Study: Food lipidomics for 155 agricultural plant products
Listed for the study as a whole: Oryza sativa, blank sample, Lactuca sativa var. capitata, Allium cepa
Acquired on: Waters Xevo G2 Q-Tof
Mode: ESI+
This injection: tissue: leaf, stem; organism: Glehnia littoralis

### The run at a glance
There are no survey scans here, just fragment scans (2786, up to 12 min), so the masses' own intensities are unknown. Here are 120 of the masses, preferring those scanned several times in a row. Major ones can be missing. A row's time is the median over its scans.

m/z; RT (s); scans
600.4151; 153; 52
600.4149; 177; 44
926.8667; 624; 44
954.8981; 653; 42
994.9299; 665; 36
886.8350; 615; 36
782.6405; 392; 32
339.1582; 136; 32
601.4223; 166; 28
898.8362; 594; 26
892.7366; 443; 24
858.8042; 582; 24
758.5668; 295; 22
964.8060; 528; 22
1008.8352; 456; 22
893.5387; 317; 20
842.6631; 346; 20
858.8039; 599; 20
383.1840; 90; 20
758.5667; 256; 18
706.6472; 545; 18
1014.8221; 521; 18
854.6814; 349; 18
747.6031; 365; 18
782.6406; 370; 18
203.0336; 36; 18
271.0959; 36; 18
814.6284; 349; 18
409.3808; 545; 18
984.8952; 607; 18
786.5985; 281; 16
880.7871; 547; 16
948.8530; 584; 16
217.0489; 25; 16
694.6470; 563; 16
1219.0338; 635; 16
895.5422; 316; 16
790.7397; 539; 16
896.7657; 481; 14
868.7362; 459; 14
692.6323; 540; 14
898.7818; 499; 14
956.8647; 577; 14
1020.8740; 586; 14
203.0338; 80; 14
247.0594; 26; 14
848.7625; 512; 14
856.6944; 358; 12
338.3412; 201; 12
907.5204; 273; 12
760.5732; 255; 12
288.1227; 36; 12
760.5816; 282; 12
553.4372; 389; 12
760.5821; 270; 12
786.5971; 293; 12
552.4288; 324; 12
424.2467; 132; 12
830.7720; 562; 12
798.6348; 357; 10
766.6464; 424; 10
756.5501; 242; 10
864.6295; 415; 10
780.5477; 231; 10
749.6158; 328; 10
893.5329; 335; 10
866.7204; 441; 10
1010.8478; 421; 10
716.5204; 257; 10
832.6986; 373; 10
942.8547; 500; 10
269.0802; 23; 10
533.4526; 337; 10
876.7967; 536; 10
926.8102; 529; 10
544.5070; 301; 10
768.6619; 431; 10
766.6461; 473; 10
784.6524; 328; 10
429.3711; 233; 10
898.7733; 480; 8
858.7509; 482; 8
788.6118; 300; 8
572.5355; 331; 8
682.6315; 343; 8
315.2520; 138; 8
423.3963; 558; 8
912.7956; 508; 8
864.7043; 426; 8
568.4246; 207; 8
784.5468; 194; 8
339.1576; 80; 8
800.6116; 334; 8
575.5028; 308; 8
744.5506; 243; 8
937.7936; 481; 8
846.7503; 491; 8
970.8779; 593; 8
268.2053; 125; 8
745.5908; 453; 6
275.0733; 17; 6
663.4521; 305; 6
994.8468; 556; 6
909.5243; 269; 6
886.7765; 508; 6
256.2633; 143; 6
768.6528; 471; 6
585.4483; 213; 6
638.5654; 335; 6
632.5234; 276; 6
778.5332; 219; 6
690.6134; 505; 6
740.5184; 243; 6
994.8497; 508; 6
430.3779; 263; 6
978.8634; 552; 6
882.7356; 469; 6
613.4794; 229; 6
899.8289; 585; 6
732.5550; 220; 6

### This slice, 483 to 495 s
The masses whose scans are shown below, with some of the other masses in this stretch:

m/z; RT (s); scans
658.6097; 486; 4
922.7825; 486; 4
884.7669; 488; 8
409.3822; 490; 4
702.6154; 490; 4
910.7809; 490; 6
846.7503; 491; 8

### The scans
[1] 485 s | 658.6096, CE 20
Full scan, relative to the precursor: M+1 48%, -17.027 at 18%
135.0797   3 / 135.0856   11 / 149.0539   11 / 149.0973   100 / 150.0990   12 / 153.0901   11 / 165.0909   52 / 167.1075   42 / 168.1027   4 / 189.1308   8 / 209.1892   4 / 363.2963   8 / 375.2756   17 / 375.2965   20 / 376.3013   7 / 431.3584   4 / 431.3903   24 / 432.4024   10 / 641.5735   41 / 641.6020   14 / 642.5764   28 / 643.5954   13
The ion is C43H80NO3+. A better scan would help confirm this.

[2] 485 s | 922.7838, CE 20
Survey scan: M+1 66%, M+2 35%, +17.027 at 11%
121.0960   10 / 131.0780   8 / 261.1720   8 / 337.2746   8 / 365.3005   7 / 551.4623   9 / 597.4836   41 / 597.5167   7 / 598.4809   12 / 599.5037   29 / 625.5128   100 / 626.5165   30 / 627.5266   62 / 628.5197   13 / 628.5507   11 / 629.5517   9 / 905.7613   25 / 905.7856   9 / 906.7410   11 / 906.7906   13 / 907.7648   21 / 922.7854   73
The ion is C59H104NO6+.

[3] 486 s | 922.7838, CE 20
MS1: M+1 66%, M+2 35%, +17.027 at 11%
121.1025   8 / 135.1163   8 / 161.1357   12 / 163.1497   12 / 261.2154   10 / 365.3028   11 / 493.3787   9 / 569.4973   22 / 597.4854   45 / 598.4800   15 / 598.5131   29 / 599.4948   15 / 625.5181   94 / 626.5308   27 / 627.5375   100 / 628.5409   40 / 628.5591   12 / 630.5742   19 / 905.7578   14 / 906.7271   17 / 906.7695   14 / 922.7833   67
The ion is C59H104NO6+. (p = 0.99). Likely class: Glycerolipids.
Annotated peaks: 922.7833 precursor; 906.7695 C59H102O6+•; 905.7578 C59H101O6+ (loss of NH3); 627.5375 C41H71O4+; 626.5308 C37H72NO6+; 625.5181 C41H69O4+; 598.4800 C38H64NO4+; 597.4854 C39H65O4+; 493.3787 C37H49+; 365.3028 C23H41O3+; 135.1163 C10H15+

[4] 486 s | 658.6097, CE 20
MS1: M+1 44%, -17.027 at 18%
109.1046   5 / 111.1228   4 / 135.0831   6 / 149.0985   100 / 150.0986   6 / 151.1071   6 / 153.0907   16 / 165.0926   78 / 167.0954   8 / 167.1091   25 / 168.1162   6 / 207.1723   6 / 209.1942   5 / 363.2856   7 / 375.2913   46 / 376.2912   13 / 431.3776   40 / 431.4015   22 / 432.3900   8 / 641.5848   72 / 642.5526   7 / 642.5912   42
Tentative composition C43H80NO3+. The call may need more than this one scan.

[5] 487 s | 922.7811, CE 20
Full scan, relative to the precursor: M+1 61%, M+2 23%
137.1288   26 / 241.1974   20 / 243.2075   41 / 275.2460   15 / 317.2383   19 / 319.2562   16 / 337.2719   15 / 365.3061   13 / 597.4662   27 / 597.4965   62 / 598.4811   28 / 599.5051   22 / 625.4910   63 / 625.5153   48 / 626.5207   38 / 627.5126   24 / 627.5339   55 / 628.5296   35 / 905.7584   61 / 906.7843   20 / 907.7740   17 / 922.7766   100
The ion is best explained as C59H104NO6+.
Annotated peaks: 922.7766 precursor; 905.7584 C59H101O6+ (loss of NH3); 628.5296 C40H70NO4+; 627.5339 C41H71O4+; 625.5153 C41H69O4+; 599.5051 C39H67O4+; 598.4811 C38H64NO4+; 365.3061 C23H41O3+; 337.2719 C21H37O3+

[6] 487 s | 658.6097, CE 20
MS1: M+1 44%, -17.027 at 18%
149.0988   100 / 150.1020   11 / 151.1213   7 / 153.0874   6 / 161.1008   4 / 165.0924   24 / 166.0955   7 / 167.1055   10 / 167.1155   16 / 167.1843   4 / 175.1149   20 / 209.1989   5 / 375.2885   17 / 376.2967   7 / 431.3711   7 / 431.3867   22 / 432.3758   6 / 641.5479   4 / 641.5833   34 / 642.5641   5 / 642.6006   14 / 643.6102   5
Tentative composition C43H80NO3+. The call may need more than this one scan. Much of the strong signal is not assigned to this ion.

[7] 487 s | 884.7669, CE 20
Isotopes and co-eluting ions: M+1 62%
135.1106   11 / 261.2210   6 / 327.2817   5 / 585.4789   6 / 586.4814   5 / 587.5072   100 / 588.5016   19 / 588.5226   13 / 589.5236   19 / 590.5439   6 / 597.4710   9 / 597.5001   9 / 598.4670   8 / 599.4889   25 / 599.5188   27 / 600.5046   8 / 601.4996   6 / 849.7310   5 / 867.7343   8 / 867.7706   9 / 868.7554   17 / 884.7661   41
The ion is C56H102NO6+. (p = 0.98). Likely class: Glycerolipids.
Annotated peaks: 884.7661 precursor; 868.7554 C56H100O6+•; 849.7310 C56H97O5+ (loss of H2O + NH3); 599.4889 C38H65NO4+•; 588.5226 C34H70NO6+; 588.5016 C37H66NO4+; 586.4814 C37H64NO4+; 261.2210 C18H29O+

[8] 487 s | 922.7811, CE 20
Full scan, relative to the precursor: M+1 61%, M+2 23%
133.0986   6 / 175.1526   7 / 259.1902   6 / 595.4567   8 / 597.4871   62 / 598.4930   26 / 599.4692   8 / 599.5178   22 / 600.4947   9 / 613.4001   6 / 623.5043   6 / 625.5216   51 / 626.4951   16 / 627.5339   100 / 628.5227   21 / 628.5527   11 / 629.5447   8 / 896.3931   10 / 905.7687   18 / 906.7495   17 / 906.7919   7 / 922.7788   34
Lipid: TG 56:7 (C59H100O6, [M+NH4]+).
Annotated peaks: 922.7788 precursor; 906.7495 C58H100NO6+ (loss of CH4); 628.5527 C37H74NO6+; 627.5339 C41H71O4+; 625.5216 C41H69O4+; 623.5043 C41H67O4+; 600.4947 C38H66NO4+; 599.4692 C38H63O5+; 597.4871 C39H65O4+; 259.1902 C14H27O4+

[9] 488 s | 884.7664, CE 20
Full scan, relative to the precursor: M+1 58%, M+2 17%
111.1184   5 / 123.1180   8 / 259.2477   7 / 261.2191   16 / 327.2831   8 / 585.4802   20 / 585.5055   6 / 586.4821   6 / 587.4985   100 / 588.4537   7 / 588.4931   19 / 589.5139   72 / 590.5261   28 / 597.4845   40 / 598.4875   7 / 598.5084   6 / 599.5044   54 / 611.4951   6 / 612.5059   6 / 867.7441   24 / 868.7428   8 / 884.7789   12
Lipid: TG 53:5 (C56H98O6, [M+NH4]+). Only the total of carbons and double bonds is known.
Annotated peaks: 884.7789 precursor; 868.7428 C55H98NO6+ (loss of CH4); 867.7441 C56H99O6+ (loss of NH3); 599.5044 C39H67O4+; 597.4845 C39H65O4+; 590.5261 C38H70O4+•; 587.4985 C38H67O4+; 585.5055 C35H69O6+; 261.2191 C18H29O+

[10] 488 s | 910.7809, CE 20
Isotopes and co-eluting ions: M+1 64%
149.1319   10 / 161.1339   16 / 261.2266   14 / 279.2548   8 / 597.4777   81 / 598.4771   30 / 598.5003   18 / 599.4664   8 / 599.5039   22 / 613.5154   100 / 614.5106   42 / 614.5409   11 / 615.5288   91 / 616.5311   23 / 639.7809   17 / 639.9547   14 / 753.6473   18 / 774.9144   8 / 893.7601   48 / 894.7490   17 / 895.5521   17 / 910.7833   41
The ion is C58H104NO6+. (p = 0.95). Likely class: Glycerolipids.
Annotated peaks: 910.7833 precursor; 894.7490 C57H100NO6+ (loss of CH4); 893.7601 C58H101O6+ (loss of NH3); 614.5106 C39H68NO4+; 613.5154 C40H69O4+; 599.5039 C39H67O4+; 599.4664 C38H63O5+; 598.5003 C35H68NO6+; 597.4777 C38H63NO4+•; 149.1319 C11H17+

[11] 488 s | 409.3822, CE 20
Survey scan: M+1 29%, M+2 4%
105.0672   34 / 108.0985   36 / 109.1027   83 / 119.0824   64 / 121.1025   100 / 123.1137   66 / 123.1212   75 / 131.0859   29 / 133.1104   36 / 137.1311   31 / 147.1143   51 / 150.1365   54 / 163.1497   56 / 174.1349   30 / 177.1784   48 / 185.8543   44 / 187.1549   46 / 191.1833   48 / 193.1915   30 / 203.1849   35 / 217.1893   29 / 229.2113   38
Tentative composition C30H49+. Much of the strong signal is not assigned to this ion.

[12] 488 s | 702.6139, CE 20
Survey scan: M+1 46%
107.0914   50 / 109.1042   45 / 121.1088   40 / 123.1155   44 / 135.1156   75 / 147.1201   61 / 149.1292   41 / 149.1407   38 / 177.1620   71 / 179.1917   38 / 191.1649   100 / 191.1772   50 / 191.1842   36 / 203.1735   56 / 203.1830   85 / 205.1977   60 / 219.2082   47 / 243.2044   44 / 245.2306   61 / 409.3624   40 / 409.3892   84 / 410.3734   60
Small ions: 149.1407 C5H17N4O+.

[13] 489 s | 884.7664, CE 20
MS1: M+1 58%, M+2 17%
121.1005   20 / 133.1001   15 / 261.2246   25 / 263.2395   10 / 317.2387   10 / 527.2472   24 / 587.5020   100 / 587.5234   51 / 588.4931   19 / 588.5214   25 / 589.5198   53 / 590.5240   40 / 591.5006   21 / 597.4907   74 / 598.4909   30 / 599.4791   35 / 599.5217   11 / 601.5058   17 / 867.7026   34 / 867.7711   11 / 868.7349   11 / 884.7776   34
The ion is C56H102NO6+. (p = 0.95). Likely class: Glycerolipids.
Annotated peaks: 884.7776 precursor; 868.7349 C55H98NO6+ (loss of CH4); 867.7711 C56H101NO5+•; 601.5058 C38H67NO4+•; 599.5217 C36H71O6+; 598.4909 C39H66O4+•; 597.4907 C39H65O4+; 591.5006 C37H67O5+; 590.5240 C38H70O4+•; 589.5198 C38H69O4+; 588.5214 C34H70NO6+; 587.5234 C35H71O6+; 587.5020 C38H67O4+; 133.1001 C10H13+

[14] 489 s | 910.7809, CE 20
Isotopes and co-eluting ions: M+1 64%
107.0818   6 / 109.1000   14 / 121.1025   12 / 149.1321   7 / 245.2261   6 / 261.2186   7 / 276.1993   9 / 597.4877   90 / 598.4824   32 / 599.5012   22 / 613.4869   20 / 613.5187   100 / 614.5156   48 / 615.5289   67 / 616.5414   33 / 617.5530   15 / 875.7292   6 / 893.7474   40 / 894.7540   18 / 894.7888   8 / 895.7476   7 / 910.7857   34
The ion is C58H104NO6+. (p = 0.96). Likely class: Glycerolipids.
Annotated peaks: 910.7857 precursor; 894.7540 C57H100NO6+ (loss of CH4); 616.5414 C40H72O4+•; 614.5156 C39H68NO4+; 613.5187 C40H69O4+; 599.5012 C39H67O4+; 598.4824 C38H64NO4+; 597.4877 C39H65O4+; 245.2261 C18H29+; 149.1321 C11H17+; 109.1000 C8H13+

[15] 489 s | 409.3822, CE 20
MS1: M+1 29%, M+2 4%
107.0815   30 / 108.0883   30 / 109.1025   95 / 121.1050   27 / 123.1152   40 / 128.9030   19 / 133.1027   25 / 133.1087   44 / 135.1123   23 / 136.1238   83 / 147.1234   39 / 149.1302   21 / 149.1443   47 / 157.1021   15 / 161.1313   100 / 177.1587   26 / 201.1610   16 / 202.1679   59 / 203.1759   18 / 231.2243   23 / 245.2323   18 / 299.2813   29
Tentative composition C30H49+. Much of the strong signal is not assigned to this ion.

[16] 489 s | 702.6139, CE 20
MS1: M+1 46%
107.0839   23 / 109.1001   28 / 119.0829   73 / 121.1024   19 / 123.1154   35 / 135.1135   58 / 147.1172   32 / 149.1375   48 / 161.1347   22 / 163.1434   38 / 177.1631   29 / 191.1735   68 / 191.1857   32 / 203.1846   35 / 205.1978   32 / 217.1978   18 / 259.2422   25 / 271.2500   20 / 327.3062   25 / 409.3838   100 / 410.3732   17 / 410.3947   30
Small ions: 163.1434 C7H19N2O2+, 147.1172 C11H15+.

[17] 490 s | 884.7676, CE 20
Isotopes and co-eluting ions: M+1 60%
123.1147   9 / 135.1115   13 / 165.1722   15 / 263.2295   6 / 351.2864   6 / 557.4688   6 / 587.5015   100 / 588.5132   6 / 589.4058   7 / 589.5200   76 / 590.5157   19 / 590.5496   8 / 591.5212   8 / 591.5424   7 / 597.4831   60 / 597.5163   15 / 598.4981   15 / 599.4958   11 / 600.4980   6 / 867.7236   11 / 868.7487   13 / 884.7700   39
triacylglycerol; TG 53:5; C56H98O6; [M+NH4]+.
Annotated peaks: 884.7700 precursor; 868.7487 C56H100O6+•; 598.4981 C39H66O4+•; 597.4831 C39H65O4+; 590.5496 C38H72NO3+; 590.5157 C37H68NO4+; 589.5200 C38H69O4+; 587.5015 C38H67O4+; 351.2864 C22H39O3+

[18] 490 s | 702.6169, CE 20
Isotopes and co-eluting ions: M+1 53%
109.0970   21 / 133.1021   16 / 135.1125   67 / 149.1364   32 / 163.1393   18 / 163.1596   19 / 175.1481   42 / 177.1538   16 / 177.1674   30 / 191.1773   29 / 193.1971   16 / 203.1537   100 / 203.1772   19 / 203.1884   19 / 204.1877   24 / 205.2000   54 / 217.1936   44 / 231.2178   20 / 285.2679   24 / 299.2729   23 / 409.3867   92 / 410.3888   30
Small ions: 133.1021 C10H13+.

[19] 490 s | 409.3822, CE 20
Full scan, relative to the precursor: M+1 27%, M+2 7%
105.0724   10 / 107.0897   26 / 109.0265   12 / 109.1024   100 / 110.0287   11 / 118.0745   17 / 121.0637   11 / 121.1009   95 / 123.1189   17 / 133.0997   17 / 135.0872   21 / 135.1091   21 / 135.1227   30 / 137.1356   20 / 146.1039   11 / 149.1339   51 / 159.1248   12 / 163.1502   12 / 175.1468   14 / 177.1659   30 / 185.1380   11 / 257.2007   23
The ion is C30H49+. Much of the strong signal is not assigned to this ion.

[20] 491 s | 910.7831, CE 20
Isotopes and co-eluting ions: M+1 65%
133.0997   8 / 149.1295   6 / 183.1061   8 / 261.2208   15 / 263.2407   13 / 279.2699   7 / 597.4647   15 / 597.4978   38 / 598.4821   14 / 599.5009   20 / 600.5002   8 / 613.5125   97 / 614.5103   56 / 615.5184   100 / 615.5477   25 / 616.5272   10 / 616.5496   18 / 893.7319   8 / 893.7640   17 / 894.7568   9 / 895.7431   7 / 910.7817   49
The ion is C58H104NO6+. (p = 0.92). Likely class: Glycerolipids.
Annotated peaks: 910.7817 precursor; 894.7568 C57H100NO6+ (loss of CH4); 893.7640 C58H101O6+ (loss of NH3); 616.5496 C36H74NO6+; 616.5272 C39H70NO4+; 615.5184 C39H69NO4+•; 614.5103 C39H68NO4+; 600.5002 C38H66NO4+; 599.5009 C39H67O4+; 598.4821 C38H64NO4+; 279.2699 C19H35O+; 261.2208 C18H29O+

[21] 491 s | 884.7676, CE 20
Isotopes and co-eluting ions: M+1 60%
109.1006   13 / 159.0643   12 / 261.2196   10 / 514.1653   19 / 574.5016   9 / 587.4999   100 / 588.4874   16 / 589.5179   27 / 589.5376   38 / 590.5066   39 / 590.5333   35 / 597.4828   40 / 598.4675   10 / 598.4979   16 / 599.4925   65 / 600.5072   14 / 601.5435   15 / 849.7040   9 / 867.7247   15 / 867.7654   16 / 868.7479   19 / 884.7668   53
The ion is C56H102NO6+. (p = 0.97). Likely class: Glycerolipids.
Annotated peaks: 884.7668 precursor; 868.7479 C56H100O6+•; 867.7654 C56H101NO5+•; 600.5072 C39H68O4+•; 599.4925 C38H65NO4+•; 598.4979 C39H66O4+•; 597.4828 C39H65O4+; 590.5333 C34H72NO6+; 589.5376 C35H73O6+; 589.5179 C38H69O4+; 587.4999 C38H67O4+; 574.5016 C33H68NO6+; 261.2196 C18H29O+; 159.0643 C7H11O4+; 109.1006 C8H13+

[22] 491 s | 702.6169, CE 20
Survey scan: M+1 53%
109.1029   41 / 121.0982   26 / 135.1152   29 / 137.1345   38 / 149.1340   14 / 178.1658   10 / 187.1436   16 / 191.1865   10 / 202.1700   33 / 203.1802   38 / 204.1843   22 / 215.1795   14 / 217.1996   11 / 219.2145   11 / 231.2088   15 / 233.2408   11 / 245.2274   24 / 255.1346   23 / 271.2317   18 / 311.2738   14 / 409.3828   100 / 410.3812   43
Tentative composition C48H80NO2+.

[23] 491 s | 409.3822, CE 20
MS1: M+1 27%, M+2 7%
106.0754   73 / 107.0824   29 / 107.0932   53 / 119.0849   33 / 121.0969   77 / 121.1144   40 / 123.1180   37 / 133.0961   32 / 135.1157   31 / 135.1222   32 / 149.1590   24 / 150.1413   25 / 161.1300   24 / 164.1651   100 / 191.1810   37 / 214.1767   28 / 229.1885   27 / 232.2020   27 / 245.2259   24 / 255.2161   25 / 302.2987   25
Small ions: 133.0961 C5H13N2O2+, 119.0849 C9H11+.

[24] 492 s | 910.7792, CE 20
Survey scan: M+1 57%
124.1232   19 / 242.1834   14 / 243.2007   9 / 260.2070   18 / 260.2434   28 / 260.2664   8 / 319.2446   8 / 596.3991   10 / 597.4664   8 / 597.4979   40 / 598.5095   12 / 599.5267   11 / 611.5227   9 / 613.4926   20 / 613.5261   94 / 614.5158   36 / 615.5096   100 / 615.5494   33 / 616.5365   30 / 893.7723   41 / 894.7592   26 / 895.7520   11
Tentative composition C58H104NO6+. A better scan would help confirm this.

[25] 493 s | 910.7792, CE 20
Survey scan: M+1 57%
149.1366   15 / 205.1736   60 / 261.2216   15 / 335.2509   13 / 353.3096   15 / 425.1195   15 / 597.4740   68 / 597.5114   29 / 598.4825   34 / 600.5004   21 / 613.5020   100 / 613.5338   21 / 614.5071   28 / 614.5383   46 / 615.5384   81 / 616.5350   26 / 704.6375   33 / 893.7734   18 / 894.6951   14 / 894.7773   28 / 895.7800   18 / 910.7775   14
Tentative composition C58H104NO6+. (p = 0.82). Likely class: Glycerolipids.
Annotated peaks: 910.7775 precursor; 704.6375 C48H82NO2+; 615.5384 C40H71O4+; 614.5383 C36H72NO6+; 613.5020 C39H67NO4+•; 600.5004 C38H66NO4+; 598.4825 C38H64NO4+; 597.4740 C38H63NO4+•; 353.3096 C25H39N+•; 261.2216 C18H29O+

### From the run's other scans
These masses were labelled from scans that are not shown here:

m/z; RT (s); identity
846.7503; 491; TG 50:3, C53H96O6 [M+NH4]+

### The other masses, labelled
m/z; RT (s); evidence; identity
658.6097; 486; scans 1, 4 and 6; probably C43H80NO3+
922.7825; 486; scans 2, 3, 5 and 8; TG 56:7, C59H100O6 [M+NH4]+
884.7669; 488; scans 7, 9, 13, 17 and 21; TG 53:5, C56H98O6 [M+NH4]+
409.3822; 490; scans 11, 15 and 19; tentatively C30H49+ (the spectrum may be mixed)
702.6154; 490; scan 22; tentatively C48H80NO2+
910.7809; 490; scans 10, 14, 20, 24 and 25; C58H104NO6+